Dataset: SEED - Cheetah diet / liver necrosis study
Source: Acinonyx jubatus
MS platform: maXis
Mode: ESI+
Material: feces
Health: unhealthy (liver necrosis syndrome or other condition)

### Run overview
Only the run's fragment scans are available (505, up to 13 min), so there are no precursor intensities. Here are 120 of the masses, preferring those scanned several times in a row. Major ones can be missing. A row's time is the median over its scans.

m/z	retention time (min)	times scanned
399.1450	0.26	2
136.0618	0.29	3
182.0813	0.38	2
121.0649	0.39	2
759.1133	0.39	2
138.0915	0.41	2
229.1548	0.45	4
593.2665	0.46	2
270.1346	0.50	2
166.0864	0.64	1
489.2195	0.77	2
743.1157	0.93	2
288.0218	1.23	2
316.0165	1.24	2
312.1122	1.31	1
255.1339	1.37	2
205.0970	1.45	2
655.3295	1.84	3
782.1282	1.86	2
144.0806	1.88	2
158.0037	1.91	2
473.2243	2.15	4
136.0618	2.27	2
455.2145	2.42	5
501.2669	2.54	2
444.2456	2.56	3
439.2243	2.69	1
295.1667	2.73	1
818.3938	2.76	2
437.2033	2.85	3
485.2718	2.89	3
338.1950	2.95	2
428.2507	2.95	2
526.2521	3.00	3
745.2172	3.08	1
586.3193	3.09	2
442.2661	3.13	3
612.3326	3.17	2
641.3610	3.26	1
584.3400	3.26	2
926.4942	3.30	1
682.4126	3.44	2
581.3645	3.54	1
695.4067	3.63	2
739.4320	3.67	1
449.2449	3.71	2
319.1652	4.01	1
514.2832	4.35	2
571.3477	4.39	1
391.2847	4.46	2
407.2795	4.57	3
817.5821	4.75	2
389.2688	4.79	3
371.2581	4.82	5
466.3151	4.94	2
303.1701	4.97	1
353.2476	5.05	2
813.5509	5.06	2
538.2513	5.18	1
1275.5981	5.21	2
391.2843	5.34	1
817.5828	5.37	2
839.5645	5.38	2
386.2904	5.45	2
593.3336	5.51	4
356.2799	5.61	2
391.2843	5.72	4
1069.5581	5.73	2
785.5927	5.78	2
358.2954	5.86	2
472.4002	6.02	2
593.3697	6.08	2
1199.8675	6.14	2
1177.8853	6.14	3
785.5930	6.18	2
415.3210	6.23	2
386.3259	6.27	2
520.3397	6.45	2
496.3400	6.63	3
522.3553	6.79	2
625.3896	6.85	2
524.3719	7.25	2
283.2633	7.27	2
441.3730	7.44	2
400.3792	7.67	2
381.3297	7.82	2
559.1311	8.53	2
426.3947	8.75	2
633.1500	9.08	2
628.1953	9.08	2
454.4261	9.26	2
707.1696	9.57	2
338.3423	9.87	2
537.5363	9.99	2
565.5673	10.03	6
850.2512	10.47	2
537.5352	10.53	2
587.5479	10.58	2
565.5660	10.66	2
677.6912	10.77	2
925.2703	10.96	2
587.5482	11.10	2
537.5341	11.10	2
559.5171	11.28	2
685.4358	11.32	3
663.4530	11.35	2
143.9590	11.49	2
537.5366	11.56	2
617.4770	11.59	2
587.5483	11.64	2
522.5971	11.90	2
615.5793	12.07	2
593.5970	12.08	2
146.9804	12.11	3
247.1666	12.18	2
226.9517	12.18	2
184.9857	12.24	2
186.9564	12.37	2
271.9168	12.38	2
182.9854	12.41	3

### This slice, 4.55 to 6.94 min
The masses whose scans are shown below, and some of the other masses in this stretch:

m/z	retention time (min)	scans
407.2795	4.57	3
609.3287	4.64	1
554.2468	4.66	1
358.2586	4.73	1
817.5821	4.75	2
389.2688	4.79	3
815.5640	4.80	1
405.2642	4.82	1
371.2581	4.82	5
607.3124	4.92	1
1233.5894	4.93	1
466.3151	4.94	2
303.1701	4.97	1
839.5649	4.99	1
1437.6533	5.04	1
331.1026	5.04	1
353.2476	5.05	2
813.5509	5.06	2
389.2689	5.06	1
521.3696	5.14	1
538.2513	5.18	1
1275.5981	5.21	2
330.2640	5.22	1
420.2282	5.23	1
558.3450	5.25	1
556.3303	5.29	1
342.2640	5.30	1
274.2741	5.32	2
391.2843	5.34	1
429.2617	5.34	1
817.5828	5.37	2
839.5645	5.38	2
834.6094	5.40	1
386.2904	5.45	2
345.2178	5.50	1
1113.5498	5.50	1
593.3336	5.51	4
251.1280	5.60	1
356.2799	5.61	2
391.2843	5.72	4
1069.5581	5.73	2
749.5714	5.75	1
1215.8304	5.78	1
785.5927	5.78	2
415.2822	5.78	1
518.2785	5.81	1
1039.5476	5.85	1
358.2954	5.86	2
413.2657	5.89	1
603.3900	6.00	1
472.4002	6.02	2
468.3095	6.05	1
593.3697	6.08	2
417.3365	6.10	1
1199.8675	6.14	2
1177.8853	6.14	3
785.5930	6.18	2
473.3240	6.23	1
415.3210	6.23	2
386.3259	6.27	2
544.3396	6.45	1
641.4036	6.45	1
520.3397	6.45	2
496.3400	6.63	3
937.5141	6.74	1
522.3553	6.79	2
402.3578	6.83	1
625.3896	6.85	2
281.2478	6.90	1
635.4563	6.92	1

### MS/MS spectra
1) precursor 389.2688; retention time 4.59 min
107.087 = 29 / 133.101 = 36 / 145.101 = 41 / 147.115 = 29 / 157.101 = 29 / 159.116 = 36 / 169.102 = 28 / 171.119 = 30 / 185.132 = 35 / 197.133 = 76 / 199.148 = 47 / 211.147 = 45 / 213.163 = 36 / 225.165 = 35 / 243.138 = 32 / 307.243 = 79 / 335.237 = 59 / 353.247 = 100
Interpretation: [M+H-H2O]+ of 3-alpha-7-beta-12-keto (C24H38O5); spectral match. CC(CCC(=O)O)C1CCC2C3C(O)CC4CC(O)CCC4(C)C3CC(=O)C12C. (Steroids and steroid derivatives).
Peak assignments: 133.101: C10H13+; 145.101: C11H13+; 157.101: C12H13+; 169.102: C13H13+; 185.132: C14H17+; 197.133: C15H17+; 199.148: C15H19+; 243.138: C16H19O2+; 307.243: C23H31+; 335.237: C24H31O+; 353.247: C24H33O2+

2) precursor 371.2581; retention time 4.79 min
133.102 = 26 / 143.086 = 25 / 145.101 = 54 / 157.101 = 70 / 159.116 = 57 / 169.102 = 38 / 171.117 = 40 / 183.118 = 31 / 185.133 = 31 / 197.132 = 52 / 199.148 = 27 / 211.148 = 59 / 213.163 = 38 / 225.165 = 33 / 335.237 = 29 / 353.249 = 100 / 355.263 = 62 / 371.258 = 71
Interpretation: This mass peaks at the same time as that of scan 1, and together they fit one molecule, C24H38O5, as [M+H-H2O]+ there and [M+H-2H2O]+ here. That would make the ion C24H35O3+.
Peak assignments: 133.102: C10H13+; 143.086: C11H11+; 145.101: C11H13+; 157.101: C12H13+; 159.116: C12H15+; 169.102: C13H13+; 171.117: C13H15+; 183.118: C14H15+; 185.133: C14H17+; 197.132: C15H17+; 199.148: C15H19+; 211.148: C16H19+; 213.163: C16H21+; 225.165: C17H21+; 335.237: C24H31O+; 353.249: C24H33O2+; 371.258: C24H35O3+ (precursor)

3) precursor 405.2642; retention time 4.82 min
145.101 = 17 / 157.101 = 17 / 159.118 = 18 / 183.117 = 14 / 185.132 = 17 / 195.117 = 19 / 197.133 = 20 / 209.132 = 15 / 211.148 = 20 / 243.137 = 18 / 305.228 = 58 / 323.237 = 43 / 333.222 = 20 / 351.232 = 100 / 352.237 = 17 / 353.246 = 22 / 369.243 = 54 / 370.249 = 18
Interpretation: C24H36O5, seen as [M+H]+. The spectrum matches 3a-7,12-diketo-cholanic-acid, CC(CCC(=O)O)C1CCC2C3C(=O)CC4CC(O)CCC4(C)C3CC(=O)C12C (MSI level 2). Class: Lipids and lipid-like molecules / Steroids and steroid derivatives.
Peak assignments: 145.101: C11H13+; 157.101: C12H13+; 159.118: C12H15+; 183.117: C14H15+; 185.132: C14H17+; 195.117: C15H15+; 197.133: C15H17+; 209.132: C16H17+; 211.148: C16H19+; 305.228: C23H29+; 323.237: C23H31O+; 333.222: C24H29O+; 351.232: C24H31O2+; 369.243: C24H33O3+

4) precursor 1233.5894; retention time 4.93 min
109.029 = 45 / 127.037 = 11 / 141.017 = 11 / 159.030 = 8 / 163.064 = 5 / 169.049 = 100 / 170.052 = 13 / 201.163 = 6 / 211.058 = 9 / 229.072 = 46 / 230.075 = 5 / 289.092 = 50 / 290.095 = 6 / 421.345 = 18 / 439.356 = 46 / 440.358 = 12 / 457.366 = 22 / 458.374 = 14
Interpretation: Likely formula C59H92O27 ([M+H]+, ion C59H93O27+). (p = 0.91). Likely class: Organooxygen compounds.
Possible structures for C59H92O27 [M+H]+ (probability): CC(=O)OCC1OC(OC2C(O)COC(OC3C(O)C(C)(C)CC4C5=CCC6C7(C)CCC(OC8OC(C(=O)O)C(O)C(O)C8OC8OC(CO)C(O)C(O)C8O)C(C)(CO)C7CCC6(C)C5(C)CCC43C)C2O)C(O)C(OC(C)=O)C1OC(C)=O (in silico) 12%; CC(=O)OCC1OC(OC2C(O)COC(OC3C(O)C(C)(C)CC4C5=CCC6C7(C)CCC(OC8OC(C(=O)O)C(O)C(O)C8OC8OC(CO)C(O)C(O)C8O)C(C)(CO)C7CCC6(C)C5(C)CCC43C)C2O)C(OC(C)=O)C(OC(C)=O)C1O (in silico) 5%; other 83%
Peak assignments: 109.029: C6H5O2+; 159.030: C6H7O5+; 169.049: C8H9O4+; 201.163: C15H21+; 289.092: C12H17O8+; 439.356: C30H47O2+; 458.374: C30H50O3+•

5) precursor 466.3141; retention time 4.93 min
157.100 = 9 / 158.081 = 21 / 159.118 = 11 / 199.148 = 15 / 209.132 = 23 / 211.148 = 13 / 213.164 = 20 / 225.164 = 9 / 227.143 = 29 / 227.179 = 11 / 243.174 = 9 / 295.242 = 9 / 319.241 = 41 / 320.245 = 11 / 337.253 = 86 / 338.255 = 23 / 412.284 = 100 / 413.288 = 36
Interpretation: [M+H]+ of C26H43NO6. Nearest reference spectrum glycocholic acid, CC(CCC(O)=NCC(=O)O)C1CCC2C3C(O)CC4CC(O)CCC4(C)C3CC(O)C12C; the fit is partial, so an isomer is as likely. Could also be glycohyocholic acid (CC(CCC(=O)NCC(=O)O)C1CCC2C3C(O)C(O)C4CC(O)CCC4(C)C3CCC12C). Belongs to Lipids and lipid-like molecules > Steroids and steroid derivatives.
Peak assignments: 157.100: C12H13+; 158.081: C7H12NO3+; 199.148: C15H19+; 209.132: C16H17+; 211.148: C16H19+; 213.164: C16H21+; 225.164: C17H21+; 227.143: C16H19O+; 243.174: C17H23O+; 319.241: C24H31+; 337.253: C24H33O+; 412.284: C26H38NO3+

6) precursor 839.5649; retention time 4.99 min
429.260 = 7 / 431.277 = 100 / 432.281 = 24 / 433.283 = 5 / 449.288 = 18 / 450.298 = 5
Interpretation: Ion formula C48H80NaO10+; adduct and structure open. (p = 1.00). Likely class: Steroids and steroid derivatives.
Peak assignments: 429.260: C24H38NaO5+; 431.277: C24H40NaO5+

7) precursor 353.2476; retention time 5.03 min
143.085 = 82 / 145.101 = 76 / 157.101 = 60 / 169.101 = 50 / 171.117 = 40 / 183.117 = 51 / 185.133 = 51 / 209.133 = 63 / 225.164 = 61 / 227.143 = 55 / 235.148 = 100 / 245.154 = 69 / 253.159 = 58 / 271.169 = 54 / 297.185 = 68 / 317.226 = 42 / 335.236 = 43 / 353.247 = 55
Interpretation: Ion formula C24H33O2+; adduct and structure open. (p = 1.00). Likely class: Steroids and steroid derivatives.
Peak assignments: 143.085: C11H11+; 145.101: C11H13+; 157.101: C12H13+; 169.101: C13H13+; 171.117: C13H15+; 183.117: C14H15+; 185.133: C14H17+; 209.133: C16H17+; 225.164: C17H21+; 227.143: C16H19O+; 235.148: C18H19+; 245.154: C16H21O2+; 253.159: C18H21O+; 271.169: C18H23O2+; 297.185: C20H25O2+; 317.226: C24H29+; 335.236: C24H31O+; 353.247: C24H33O2+ (precursor)

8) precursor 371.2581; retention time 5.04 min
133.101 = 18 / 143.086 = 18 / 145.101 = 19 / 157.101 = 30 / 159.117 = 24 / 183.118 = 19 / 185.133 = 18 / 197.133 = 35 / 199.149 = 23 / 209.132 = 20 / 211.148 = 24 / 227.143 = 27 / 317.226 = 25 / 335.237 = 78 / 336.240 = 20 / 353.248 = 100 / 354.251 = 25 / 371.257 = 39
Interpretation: This mass peaks at the same time as that of scan 1, and the two masses fit one molecule, C24H38O5, as [M+H-H2O]+ there and [M+H-2H2O]+ here. So this ion is probably C24H35O3+.
Peak assignments: 133.101: C10H13+; 143.086: C11H11+; 145.101: C11H13+; 157.101: C12H13+; 159.117: C12H15+; 183.118: C14H15+; 185.133: C14H17+; 197.133: C15H17+; 199.149: C15H19+; 209.132: C16H17+; 211.148: C16H19+; 227.143: C16H19O+; 317.226: C24H29+; 335.237: C24H31O+; 353.248: C24H33O2+; 371.257: C24H35O3+ (precursor)

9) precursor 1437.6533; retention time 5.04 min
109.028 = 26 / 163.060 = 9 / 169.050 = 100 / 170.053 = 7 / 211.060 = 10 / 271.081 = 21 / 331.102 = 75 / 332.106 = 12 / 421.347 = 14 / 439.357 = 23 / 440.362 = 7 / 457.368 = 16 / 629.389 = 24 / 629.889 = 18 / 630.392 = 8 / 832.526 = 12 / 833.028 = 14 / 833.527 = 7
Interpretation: Formula C67H104O33, ion [M+H]+. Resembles soyasaponin Ab (C1(C(=O)O)OC(OC2CCC3(C)C(CCC4(C)C3CC=C3C5CC(C)(C)C(O)C(OC6OCC(O)C(OC7OC(COC(C)=O)C(OC(C)=O)C(OC(C)=O)C7OC(C)=O)C6O)C5(C)CCC34C)C2(C)CO)C(OC2OC(CO)C(O)C(O)C2OC2OC(CO)C(O)C(O)C2O)C(O)C1O) but not peak for peak; possibly an isomer. (Lipids and lipid-like molecules / Prenol lipids)

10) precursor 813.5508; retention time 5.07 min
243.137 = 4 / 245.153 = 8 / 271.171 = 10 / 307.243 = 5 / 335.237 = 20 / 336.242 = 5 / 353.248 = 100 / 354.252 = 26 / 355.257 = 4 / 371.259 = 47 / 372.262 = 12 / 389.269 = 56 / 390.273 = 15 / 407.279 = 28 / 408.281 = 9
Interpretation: Ion formula C48H77O10+; adduct and structure open. (p = 1.00). Likely class: Steroids and steroid derivatives.
Peak assignments: 243.137: C16H19O2+; 245.153: C16H21O2+; 271.171: C18H23O2+; 307.243: C23H31+; 335.237: C24H31O+; 353.248: C24H33O2+; 371.259: C24H35O3+; 389.269: C24H37O4+; 407.279: C24H39O5+

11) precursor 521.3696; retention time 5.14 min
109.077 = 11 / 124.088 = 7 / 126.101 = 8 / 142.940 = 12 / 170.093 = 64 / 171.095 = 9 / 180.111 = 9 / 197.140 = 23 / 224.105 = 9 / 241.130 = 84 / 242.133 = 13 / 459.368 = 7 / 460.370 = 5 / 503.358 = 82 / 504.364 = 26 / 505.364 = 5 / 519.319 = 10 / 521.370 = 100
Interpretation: Likely formula C28H48N4O5 ([M+H]+, ion C28H49N4O5+). (p = 0.96).
Possible structures for C28H48N4O5 [M+H]+ (probability): CCCCCCC(O)CC=CCCCCCCCC(=O)NCCC(=O)NC(Cc1cncn1C)C(=O)O (in silico) 14%; other 86%
Peak assignments: 109.077: C6H9N2+; 170.093: C7H12N3O2+; 197.140: C9H17N4O+; 224.105: C12H16O4+•; 241.130: C10H17N4O3+; 503.358: C28H47N4O4+; 521.370: C28H49N4O5+ (precursor)

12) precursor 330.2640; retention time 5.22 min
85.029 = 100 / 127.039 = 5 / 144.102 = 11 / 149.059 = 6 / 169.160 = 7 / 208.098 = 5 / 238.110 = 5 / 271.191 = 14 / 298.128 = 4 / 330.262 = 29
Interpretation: CAR 11:0, C18H35NO4, [M+H]+; acylcarnitine by its class-specific fragments. The spectrum gives chain length, not branching or attachment site.
Peak assignments: 85.029: C4H5O2+; 127.039: C6H7O3+; 144.102: C7H14NO2+; 271.191: C15H27O4+; 330.262: C18H36NO4+ (precursor)

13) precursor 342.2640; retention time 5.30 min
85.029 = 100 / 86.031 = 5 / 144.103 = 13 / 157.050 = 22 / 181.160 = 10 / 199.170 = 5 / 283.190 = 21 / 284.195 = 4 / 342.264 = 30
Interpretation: CAR 12:1, C19H35NO4, [M+H]+; acylcarnitine by its class-specific fragments.
Peak assignments: 85.029: C4H5O2+; 144.103: C7H14NO2+; 157.050: C7H9O4+; 181.160: C12H21O+; 199.170: C12H23O2+; 283.190: C16H27O4+; 342.264: C19H36NO4+ (precursor)

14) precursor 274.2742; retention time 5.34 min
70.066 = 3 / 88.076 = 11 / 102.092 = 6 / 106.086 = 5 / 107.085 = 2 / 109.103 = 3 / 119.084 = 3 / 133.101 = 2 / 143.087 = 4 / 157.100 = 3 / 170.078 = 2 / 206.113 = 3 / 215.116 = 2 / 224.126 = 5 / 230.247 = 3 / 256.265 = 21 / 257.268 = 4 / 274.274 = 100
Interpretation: Ion formula C16H36NO2+; adduct and structure open. (p = 0.98).
Peak assignments: 70.066: C4H8N+; 88.076: C4H10NO+; 106.086: C4H12NO2+; 107.085: C8H11+; 256.265: C16H34NO+; 274.274: C16H36NO2+ (precursor)

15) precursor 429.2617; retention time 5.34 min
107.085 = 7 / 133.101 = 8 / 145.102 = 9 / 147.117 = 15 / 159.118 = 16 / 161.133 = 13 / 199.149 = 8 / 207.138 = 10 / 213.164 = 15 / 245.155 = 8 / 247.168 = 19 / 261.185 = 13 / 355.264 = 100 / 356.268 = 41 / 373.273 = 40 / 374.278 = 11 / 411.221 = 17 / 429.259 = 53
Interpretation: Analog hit: 3a,4b,7a-trihydroxy-5b-cholanoic acid | CC(CCC(=O)O)C1CCC2C3C(O)CC4C(O)C(O)CCC4(C)C3CCC12C | [M+Na]+ | delta -2.0157 | -H2. That gives C24H38O5 ([M+Na]+). Reads as two fewer hydrogens (one more ring or double bond). The scaffold is a hypothesis.
Peak assignments: 107.085: C8H11+; 133.101: C10H13+; 145.102: C11H13+; 147.117: C11H15+; 159.118: C12H15+; 161.133: C12H17+; 199.149: C15H19+; 213.164: C16H21+; 245.155: C16H21O2+; 261.185: C17H25O2+; 355.264: C24H35O2+; 429.259: C24H38NaO5+ (precursor)

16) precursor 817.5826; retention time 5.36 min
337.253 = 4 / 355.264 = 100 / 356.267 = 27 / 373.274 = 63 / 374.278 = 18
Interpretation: Ion formula C48H81O10+; adduct and structure open. (p = 1.00). Likely class: Steroids and steroid derivatives.
Peak assignments: 337.253: C24H33O+; 355.264: C24H35O2+; 373.274: C24H37O3+

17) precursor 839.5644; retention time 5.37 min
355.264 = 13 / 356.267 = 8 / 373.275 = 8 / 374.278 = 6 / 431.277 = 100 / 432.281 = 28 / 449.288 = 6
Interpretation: Ion formula C48H80NaO10+; adduct and structure open. (p = 1.00). Likely class: Steroids and steroid derivatives.
Peak assignments: 355.264: C24H35O2+; 373.275: C24H37O3+; 431.277: C24H40NaO5+; 449.288: C24H42NaO6+

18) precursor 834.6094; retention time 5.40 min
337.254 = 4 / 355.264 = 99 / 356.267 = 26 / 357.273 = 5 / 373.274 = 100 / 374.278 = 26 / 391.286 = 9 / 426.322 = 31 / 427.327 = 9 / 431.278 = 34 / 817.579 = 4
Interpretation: Ion formula C48H84NO10+; adduct and structure open. (p = 0.97). Likely class: Steroids and steroid derivatives.
Peak assignments: 337.254: C24H33O+; 355.264: C24H35O2+; 373.274: C24H37O3+; 391.286: C24H39O4+; 426.322: C24H44NO5+; 431.278: C26H39O5+

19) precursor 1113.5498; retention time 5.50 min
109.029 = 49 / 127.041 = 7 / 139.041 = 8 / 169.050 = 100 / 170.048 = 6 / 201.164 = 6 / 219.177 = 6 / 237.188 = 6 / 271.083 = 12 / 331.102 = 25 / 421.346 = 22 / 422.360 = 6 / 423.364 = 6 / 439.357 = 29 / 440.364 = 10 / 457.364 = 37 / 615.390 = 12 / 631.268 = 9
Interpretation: Best ion formula, uncertain: C53H86NaO23+. This ion alone may not settle the call. (p = 0.75).
Peak assignments: 109.029: C6H5O2+; 169.050: C8H9O4+; 201.164: C15H21+; 331.102: C14H19O9+; 421.346: C30H45O+; 423.364: C30H47O+; 615.390: C36H55O8+; 631.268: C22H47O20+

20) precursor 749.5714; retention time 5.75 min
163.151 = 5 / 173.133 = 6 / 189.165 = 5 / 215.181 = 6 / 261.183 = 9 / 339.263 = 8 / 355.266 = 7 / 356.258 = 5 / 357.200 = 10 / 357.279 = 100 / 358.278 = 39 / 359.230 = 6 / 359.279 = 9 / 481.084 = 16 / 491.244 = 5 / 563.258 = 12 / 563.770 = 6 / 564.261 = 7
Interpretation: Ion formula C48H77O6+; adduct and structure open. (p = 0.90).
Peak assignments: 173.133: C13H17+; 189.165: C14H21+; 357.279: C24H37O2+

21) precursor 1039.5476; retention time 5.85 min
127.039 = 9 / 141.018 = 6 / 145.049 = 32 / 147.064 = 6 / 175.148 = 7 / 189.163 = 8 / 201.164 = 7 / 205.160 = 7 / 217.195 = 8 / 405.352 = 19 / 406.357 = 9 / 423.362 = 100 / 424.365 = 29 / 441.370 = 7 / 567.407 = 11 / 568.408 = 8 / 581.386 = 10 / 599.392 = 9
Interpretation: [M+H]+ of C53H82O20; probably 3-Rha(1-2)Ara(1-2)GluA-22-DDMP Soyasaponenol B (NMR), CC1=C(O)C(=O)CC(OC2CC(C)(C)CC3C4=CCC5C6(C)CCC(OC7OC(C(=O)O)C(O)C(O)C7OC7OCC(O)C(O)C7OC7OC(C)C(O)C(O)C7O)C(C)(CO)C6CCC5(C)C4(C)CCC23C)O1 or a near isomer. (p = 0.79). Likely class: Organooxygen compounds.
Peak assignments: 127.039: C6H7O3+; 141.018: C6H5O4+; 145.049: C6H9O4+; 175.148: C13H19+; 189.163: C14H21+; 201.164: C15H21+; 217.195: C16H25+; 405.352: C30H45+; 423.362: C30H47O+; 581.386: C36H53O6+; 599.392: C36H55O7+

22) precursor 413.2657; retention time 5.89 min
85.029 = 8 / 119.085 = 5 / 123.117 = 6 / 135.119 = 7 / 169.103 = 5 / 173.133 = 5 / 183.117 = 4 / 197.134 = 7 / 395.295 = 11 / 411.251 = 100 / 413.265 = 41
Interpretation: Ion formula C24H38NaO4+; adduct and structure open. A better scan would help confirm this.

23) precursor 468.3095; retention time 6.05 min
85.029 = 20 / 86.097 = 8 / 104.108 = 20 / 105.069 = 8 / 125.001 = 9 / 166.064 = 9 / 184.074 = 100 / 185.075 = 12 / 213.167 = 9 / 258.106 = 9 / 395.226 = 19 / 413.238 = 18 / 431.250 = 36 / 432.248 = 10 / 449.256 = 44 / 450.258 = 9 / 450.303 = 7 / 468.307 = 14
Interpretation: [M+H]+ of LPC 14:0, C22H46NO7P (rule-based lipid annotation).
Peak assignments: 85.029: C4H5O2+; 86.097: C5H12N+; 104.108: C5H14NO+; 105.069: C8H9+; 166.064: C5H13NO3P+; 184.074: C5H15NO4P+; 468.307: C22H47NO7P+ (precursor)

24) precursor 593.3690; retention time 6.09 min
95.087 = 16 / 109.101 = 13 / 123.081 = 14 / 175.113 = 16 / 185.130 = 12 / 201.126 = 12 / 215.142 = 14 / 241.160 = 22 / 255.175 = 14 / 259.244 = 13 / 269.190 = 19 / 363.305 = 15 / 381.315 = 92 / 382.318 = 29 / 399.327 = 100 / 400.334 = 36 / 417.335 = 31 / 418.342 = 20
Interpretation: Likely formula C33H52O9 ([M+H]+, ion C33H53O9+). (p = 0.74).
Peak assignments: 95.087: C7H11+; 109.101: C8H13+; 123.081: C8H11O+; 175.113: C12H15O+; 215.142: C15H19O+; 241.160: C17H21O+; 255.175: C18H23O+; 269.190: C19H25O+; 363.305: C27H39+; 381.315: C27H41O+; 399.327: C27H43O2+; 400.334: C27H44O2+•; 417.335: C27H45O3+

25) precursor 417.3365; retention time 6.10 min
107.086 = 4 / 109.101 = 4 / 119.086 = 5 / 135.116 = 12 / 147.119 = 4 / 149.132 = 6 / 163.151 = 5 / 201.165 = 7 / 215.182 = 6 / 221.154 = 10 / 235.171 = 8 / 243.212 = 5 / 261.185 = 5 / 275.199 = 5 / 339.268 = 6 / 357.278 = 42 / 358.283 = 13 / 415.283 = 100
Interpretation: Best ion formula, uncertain: C27H45O3+. Much of the strong signal is not assigned to this ion.

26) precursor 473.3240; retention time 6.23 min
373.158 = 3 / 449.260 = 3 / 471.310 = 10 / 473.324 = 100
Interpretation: Best ion formula, uncertain: C27H46NaO5+. A better scan would help confirm this.

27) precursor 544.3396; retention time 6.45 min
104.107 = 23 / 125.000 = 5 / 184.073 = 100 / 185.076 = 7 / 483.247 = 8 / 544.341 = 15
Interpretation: Probably LPC 20:4, C28H50NO7P, as [M+H]+. (p = 0.89).
Peak assignments: 104.107: C5H14NO+; 125.000: C2H6O4P+; 184.073: C5H15NO4P+; 544.341: C28H51NO7P+ (precursor)

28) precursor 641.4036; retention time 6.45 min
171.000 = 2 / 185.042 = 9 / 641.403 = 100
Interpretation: Best ion formula, uncertain: C36H58NaO8+. A better scan would help confirm this. (p = 0.87).
Possible structures for C36H58O8 [M+Na]+ (probability): CC1(C)CCC2(C(=O)OC3OC(CO)C(O)C(O)C3O)CCC3(C)C(=CCC4C5(C)CCC(O)C(C)(C)C5CCC43C)C2C1 19%; CC1CCC2(C(=O)OC3OC(CO)C(O)C(O)C3O)CCC3(C)C(=CCC4C5(C)CCC(O)C(C)(C)C5CCC43C)C2C1C 13%; CC1CCC2(C(=O)OC3OC(CO)C(O)C(O)C3O)CCC3(C)C(=CCC4C5(C)CCCC(C)(C)C5CCC43C)C2C1(C)O 11%; other 57%
Peak assignments: 185.042: C6H10NaO5+; 641.403: C36H58NaO8+ (precursor)

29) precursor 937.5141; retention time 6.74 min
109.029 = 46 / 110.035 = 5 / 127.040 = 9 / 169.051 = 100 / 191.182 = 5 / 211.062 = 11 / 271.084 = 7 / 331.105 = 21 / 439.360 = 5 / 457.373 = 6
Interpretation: Best ion formula, uncertain: C49H77O17+. A better scan would help confirm this. (p = 0.86).
Peak assignments: 109.029: C6H5O2+; 169.051: C8H9O4+

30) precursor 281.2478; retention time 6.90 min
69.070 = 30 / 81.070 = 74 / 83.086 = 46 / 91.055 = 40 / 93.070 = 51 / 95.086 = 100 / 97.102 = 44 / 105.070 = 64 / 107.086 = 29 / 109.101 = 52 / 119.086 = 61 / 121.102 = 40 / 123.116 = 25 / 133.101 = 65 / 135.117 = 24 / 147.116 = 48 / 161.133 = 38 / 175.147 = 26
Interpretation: A weak lead: FA 18:1;O, C18H34O3, [M+H-H2O]+. (p = 0.56).
Peak assignments: 69.070: C5H9+; 81.070: C6H9+; 83.086: C6H11+; 91.055: C7H7+; 93.070: C7H9+; 95.086: C7H11+; 97.102: C7H13+; 105.070: C8H9+; 107.086: C8H11+; 109.101: C8H13+; 119.086: C9H11+; 121.102: C9H13+; 123.116: C9H15+; 133.101: C10H13+; 135.117: C10H15+; 147.116: C11H15+

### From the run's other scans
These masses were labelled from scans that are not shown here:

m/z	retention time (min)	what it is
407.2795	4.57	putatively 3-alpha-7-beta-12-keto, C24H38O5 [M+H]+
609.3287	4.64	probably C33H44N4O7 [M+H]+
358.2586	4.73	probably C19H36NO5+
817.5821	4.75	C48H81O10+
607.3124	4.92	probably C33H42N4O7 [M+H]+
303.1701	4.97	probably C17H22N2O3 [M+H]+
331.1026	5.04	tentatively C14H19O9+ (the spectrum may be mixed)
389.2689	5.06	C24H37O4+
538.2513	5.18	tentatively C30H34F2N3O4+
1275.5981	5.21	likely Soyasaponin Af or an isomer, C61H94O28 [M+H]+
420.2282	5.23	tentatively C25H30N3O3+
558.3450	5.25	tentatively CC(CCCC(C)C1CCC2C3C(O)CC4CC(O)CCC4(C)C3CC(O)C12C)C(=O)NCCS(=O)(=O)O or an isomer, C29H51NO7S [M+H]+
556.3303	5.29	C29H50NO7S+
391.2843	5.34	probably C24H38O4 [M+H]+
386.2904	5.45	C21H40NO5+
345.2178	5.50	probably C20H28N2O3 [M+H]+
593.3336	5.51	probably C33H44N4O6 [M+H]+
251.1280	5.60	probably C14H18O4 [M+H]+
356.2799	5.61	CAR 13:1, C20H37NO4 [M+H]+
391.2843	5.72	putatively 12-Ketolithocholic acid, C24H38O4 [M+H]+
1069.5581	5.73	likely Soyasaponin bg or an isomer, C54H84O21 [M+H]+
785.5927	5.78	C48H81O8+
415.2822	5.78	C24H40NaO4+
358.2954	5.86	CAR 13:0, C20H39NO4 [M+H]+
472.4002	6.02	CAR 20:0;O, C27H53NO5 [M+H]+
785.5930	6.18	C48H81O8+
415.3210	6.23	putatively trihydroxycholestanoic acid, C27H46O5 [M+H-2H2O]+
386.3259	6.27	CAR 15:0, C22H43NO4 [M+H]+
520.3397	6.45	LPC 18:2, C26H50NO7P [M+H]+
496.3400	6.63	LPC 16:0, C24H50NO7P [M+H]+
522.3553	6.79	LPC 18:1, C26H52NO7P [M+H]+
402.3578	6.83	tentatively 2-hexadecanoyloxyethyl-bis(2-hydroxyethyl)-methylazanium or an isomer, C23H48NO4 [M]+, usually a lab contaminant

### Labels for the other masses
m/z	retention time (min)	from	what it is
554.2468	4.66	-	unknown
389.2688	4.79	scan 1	putatively 3-alpha-7-beta-12-keto, C24H38O5 [M+H-H2O]+
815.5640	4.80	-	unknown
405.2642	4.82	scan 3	putatively 3a-7,12-diketo-cholanic-acid, C24H36O5 [M+H]+
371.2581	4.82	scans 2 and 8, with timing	probably [M+H-2H2O]+ of the molecule that gives 389.2688 (putatively 3-alpha-7-beta-12-keto)
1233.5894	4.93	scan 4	probably C59H92O27 [M+H]+
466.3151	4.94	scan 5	tentatively glycocholic acid or an isomer, C26H43NO6 [M+H]+
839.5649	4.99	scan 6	C48H80NaO10+
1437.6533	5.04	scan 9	tentatively soyasaponin Ab or an isomer, C67H104O33 [M+H]+
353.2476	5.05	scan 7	C24H33O2+
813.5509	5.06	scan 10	C48H77O10+
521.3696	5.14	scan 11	probably C28H48N4O5 [M+H]+
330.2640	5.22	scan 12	CAR 11:0, C18H35NO4 [M+H]+
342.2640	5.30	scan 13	CAR 12:1, C19H35NO4 [M+H]+
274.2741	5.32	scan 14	C16H36NO2+
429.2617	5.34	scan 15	probably C24H38O5 [M+Na]+
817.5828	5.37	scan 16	C48H81O10+
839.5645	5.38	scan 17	C48H80NaO10+
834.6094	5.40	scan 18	C48H84NO10+
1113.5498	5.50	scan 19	tentatively C53H86NaO23+
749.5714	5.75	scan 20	C48H77O6+
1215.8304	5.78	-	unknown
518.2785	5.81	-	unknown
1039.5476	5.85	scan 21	likely 3-Rha(1-2)Ara(1-2)GluA-22-DDMP Soyasaponenol B (NMR) or an isomer, C53H82O20 [M+H]+
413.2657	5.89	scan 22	probably C24H38NaO4+
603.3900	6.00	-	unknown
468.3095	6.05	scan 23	LPC 14:0, C22H46NO7P [M+H]+
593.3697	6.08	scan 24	probably C33H52O9 [M+H]+
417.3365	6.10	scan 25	tentatively C27H45O3+ (the spectrum may be mixed)
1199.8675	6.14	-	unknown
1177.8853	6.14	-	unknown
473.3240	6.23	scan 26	tentatively C27H46NaO5+
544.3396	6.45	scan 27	likely LPC 20:4, C28H50NO7P [M+H]+
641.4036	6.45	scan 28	tentatively C36H58NaO8+
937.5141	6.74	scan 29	tentatively C49H77O17+
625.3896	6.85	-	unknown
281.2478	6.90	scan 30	tentatively FA 18:1;O, C18H34O3 [M+H-H2O]+
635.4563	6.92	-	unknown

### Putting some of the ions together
- At 4.79 min, 2 masses probably come from one molecule, putatively 3-alpha-7-beta-12-keto (C24H38O5): 389.2688 [M+H-H2O]+ and 371.2581 [M+H-2H2O]+.